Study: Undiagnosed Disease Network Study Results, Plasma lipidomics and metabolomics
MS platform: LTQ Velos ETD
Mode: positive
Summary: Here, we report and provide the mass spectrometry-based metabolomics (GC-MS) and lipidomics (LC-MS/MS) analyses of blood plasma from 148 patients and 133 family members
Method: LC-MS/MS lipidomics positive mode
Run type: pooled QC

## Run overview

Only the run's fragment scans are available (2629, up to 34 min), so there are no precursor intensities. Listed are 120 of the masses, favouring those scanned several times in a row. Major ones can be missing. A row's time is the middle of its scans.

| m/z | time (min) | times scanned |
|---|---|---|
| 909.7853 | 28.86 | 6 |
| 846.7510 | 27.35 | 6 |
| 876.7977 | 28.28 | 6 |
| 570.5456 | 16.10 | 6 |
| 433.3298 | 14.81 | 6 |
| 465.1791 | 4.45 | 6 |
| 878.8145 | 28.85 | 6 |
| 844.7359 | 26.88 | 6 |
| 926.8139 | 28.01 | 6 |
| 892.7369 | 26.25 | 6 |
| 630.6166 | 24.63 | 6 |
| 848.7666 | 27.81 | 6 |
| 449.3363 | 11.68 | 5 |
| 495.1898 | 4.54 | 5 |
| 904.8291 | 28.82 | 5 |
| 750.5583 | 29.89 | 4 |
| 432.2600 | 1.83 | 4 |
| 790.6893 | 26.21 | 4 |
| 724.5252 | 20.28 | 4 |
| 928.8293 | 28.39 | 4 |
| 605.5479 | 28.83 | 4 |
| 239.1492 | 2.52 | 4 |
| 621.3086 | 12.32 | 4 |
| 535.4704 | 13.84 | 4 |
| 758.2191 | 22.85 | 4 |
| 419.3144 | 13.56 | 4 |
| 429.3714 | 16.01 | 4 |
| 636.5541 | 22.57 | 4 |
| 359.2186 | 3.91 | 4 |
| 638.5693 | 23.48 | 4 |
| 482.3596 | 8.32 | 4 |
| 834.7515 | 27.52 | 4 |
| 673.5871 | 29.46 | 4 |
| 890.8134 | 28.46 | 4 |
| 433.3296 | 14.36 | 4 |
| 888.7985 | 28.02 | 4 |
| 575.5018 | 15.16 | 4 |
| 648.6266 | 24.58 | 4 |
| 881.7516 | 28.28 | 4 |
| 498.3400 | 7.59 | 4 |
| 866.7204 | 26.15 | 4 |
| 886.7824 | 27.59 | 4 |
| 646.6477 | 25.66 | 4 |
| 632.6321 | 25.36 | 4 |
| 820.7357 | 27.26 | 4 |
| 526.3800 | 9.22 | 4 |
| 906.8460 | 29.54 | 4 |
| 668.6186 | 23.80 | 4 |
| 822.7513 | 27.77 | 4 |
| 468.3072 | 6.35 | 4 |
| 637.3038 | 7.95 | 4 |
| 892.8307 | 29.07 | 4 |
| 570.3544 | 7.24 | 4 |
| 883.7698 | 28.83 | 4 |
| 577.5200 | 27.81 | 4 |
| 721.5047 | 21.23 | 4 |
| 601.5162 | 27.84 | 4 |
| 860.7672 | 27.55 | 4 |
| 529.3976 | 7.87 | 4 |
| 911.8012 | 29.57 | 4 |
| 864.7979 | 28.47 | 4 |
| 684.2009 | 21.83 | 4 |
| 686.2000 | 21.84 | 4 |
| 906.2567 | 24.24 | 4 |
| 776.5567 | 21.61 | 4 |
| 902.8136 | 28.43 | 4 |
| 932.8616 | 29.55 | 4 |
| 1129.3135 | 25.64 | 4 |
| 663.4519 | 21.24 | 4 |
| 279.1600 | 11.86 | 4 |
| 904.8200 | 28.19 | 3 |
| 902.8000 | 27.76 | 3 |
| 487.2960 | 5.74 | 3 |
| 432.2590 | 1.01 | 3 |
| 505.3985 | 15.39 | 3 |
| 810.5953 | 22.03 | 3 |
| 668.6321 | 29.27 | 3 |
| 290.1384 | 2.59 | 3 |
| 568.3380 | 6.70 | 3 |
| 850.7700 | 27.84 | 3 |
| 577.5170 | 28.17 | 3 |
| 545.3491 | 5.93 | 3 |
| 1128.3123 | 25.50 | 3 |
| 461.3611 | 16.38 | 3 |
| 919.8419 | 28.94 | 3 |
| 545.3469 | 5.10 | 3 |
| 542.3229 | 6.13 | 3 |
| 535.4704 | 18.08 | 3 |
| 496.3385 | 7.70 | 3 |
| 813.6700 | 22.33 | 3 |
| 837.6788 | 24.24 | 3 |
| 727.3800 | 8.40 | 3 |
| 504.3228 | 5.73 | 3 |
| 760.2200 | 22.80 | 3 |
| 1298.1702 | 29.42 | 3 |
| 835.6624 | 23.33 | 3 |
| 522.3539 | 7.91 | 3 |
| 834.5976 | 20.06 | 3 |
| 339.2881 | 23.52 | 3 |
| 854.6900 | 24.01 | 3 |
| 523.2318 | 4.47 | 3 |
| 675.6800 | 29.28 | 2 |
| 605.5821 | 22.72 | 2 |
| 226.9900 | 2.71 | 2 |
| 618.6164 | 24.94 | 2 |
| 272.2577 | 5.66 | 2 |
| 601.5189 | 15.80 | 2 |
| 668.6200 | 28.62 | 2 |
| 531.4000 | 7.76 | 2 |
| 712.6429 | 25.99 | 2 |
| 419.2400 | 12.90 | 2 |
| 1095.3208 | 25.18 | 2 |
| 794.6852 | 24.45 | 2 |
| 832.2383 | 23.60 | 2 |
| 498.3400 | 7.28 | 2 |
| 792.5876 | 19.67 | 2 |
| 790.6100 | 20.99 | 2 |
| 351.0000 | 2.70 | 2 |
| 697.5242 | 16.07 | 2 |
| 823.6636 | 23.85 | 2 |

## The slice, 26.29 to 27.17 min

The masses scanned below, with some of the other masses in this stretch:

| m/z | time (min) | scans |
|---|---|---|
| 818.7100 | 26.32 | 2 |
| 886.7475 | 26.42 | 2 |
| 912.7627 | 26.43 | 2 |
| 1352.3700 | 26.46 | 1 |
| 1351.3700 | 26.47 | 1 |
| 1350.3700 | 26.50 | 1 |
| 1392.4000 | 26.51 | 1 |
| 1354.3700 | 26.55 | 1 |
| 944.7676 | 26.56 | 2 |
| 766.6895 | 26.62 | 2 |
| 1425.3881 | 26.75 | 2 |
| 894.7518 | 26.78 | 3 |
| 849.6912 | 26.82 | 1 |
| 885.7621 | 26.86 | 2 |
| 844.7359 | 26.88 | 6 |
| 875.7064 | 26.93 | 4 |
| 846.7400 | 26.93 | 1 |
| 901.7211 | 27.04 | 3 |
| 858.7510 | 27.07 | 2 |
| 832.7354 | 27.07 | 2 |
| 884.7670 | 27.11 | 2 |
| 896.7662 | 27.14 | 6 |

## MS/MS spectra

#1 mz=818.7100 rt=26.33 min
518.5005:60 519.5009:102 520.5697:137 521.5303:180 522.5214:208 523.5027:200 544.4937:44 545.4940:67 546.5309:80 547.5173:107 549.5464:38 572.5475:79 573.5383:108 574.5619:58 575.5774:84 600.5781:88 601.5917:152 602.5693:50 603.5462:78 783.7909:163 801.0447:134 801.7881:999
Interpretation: Best ion formula, uncertain: C51H94NO6+. The selected precursor is its M+2 isotope peak.

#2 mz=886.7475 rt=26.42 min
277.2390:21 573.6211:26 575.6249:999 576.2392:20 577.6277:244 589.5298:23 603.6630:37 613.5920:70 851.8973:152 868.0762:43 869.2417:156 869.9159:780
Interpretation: Best ion formula, uncertain: C55H100NO7+. This scan alone may not settle the call.

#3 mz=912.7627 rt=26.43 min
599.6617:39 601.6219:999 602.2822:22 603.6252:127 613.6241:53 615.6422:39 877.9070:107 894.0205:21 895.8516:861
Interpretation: Best ion formula, uncertain: C57H102NO7+. This scan alone may not settle the call.

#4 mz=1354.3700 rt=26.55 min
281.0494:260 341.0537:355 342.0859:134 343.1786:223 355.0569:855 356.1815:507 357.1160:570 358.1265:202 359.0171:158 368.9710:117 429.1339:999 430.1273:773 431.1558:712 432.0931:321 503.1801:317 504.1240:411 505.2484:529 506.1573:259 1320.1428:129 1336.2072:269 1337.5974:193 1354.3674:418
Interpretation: Reads as siloxane background ion. This scan alone may not settle the call.

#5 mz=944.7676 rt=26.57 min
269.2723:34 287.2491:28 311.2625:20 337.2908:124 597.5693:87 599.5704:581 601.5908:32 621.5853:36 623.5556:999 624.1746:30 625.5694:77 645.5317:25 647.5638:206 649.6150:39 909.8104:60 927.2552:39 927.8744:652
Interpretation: Best ion formula, uncertain: C61H102NO6+.

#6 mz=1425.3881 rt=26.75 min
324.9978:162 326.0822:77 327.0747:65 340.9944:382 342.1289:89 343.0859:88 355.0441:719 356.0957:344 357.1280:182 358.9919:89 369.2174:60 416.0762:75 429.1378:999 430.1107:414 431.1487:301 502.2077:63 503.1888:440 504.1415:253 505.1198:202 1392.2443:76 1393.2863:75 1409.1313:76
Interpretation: Reads as siloxane background ion. This scan alone may not settle the call.

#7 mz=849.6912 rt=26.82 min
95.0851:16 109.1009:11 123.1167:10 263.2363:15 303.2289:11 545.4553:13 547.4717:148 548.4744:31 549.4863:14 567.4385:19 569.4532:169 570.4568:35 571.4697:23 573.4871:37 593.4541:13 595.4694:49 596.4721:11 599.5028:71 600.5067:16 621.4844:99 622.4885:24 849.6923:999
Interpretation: Best ion formula, uncertain: C53H94NaO6+.
Peak assignments:
849.6923 C53H94NaO6+ precursor
621.4844 C39H66NaO4+
599.5028 C39H67O4+
593.4541 C37H62NaO4+
573.4871 C37H65O4+
547.4717 C35H63O4+
545.4553 C35H61O4+
303.2289 C18H32NaO2+
263.2363 C18H31O+
123.1167 C9H15+
109.1009 C8H13+
95.0851 C7H11+

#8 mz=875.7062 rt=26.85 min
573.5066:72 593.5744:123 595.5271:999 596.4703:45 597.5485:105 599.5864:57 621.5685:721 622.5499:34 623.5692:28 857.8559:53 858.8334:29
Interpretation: Best ion formula, uncertain: C55H96NaO6+.
Peak assignments:
573.5066 C34H69O6+

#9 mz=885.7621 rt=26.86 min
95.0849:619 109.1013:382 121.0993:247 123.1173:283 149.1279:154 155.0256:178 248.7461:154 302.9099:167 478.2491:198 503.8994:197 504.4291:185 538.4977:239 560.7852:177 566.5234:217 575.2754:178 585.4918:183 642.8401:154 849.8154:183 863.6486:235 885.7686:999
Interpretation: Best ion formula, uncertain: C55H101N2O6+. Another ion of the same compound would help confirm this.

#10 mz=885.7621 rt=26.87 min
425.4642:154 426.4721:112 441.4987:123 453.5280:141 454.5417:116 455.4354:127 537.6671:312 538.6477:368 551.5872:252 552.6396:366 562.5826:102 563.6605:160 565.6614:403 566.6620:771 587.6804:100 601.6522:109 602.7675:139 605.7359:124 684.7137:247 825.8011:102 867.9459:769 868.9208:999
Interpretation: Ion formula C55H101N2O6+; adduct and structure open. Another ion of the same compound would help confirm this.

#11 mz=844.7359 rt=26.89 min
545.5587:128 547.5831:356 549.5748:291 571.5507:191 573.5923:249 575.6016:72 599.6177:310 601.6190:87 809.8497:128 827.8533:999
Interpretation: Best ion formula, uncertain: C53H98NO6+. This scan alone may not settle the call. Some main peaks are unassigned, so the spectrum may be mixed.

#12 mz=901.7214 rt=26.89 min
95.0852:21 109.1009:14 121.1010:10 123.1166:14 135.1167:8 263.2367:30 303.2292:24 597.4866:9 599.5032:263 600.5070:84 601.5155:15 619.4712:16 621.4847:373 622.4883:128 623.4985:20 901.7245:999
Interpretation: Best ion formula, uncertain: C57H98NaO6+.
Peak assignments:
901.7245 C57H98NaO6+ precursor
623.4985 C39H68NaO4+
619.4712 C41H63O4+
599.5032 C39H67O4+
303.2292 C18H32NaO2+
263.2367 C18H31O+
95.0852 C7H11+

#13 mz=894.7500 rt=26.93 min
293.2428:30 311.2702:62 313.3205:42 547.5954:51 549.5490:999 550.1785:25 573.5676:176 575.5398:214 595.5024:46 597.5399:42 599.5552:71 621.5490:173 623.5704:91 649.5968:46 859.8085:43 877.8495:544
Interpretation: Best ion formula, uncertain: C57H100NO6+.
Peak assignments:
621.5490 C42H71NO2+•
599.5552 C44H71+
575.5398 C38H71O3+

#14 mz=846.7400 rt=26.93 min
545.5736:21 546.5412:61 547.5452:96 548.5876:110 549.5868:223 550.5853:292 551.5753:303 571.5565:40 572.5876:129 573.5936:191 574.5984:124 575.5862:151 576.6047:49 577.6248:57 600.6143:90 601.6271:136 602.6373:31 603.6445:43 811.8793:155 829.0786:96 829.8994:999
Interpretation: Best ion formula, uncertain: C53H98NO6+. The selected precursor is its M+2 isotope peak.

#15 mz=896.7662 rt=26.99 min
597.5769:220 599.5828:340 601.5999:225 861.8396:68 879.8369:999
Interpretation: Best ion formula, uncertain: C57H102NO6+. Some main peaks are unassigned, so the spectrum may be mixed.

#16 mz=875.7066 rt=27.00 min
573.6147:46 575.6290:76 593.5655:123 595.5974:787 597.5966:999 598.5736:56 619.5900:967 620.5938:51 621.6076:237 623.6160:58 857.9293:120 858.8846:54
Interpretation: Ion formula C55H96NaO6+; adduct and structure open. This scan alone may not settle the call.

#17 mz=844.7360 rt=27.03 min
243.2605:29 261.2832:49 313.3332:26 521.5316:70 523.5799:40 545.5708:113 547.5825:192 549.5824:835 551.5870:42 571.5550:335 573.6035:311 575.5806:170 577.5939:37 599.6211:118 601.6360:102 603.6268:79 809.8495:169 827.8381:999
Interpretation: Ion formula C53H98NO6+; adduct and structure open. This scan alone may not settle the call.

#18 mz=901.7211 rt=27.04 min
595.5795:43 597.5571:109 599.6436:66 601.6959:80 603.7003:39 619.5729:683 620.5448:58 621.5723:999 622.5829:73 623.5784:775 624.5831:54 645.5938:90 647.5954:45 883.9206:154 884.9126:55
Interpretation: Ion formula C57H98NaO6+; adduct and structure open. This scan alone may not settle the call.

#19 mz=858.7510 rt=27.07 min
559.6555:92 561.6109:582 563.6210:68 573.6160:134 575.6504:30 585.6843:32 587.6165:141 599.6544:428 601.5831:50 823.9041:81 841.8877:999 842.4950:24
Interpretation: Best ion formula, uncertain: C54H100NO6+.

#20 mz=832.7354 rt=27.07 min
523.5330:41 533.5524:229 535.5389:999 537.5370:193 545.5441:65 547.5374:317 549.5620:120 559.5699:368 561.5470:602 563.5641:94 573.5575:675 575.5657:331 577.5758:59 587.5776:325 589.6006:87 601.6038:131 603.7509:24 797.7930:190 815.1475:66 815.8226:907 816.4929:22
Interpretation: Best ion formula, uncertain: C52H98NO6+.

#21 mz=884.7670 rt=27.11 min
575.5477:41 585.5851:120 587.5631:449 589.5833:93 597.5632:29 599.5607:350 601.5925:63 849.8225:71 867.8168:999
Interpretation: Best ion formula, uncertain: C56H102NO6+. Some main peaks are unassigned, so the spectrum may be mixed.

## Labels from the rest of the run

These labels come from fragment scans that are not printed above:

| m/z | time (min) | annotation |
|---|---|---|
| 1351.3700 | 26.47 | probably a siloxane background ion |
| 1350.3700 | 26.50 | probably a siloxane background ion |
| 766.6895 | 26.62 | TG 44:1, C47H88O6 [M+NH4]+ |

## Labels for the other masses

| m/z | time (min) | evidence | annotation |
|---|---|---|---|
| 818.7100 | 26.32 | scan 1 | perhaps an isotope peak of C51H94NO6+ |
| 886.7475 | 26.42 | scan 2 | tentatively C55H100NO7+ |
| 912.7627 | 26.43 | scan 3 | tentatively C57H102NO7+ |
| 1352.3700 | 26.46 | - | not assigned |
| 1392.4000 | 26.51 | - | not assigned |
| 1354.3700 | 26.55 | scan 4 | probably a siloxane background ion |
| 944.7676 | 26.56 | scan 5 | tentatively C61H102NO6+ |
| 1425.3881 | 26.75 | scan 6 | probably a siloxane background ion |
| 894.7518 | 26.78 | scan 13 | tentatively C57H100NO6+ |
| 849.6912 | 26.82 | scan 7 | tentatively C53H94NaO6+ |
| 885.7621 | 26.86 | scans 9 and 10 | tentatively C55H101N2O6+ |
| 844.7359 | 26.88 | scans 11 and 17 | tentatively C53H98NO6+ (the spectrum may be mixed) |
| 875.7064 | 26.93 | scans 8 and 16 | tentatively C55H96NaO6+ |
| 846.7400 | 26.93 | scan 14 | perhaps an isotope peak of C53H98NO6+ |
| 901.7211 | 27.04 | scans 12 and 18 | tentatively C57H98NaO6+ |
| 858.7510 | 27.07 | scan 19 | tentatively C54H100NO6+ |
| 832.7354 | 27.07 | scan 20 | tentatively C52H98NO6+ |
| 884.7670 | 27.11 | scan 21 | tentatively C56H102NO6+ (the spectrum may be mixed) |
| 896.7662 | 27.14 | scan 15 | tentatively C57H102NO6+ (the spectrum may be mixed) |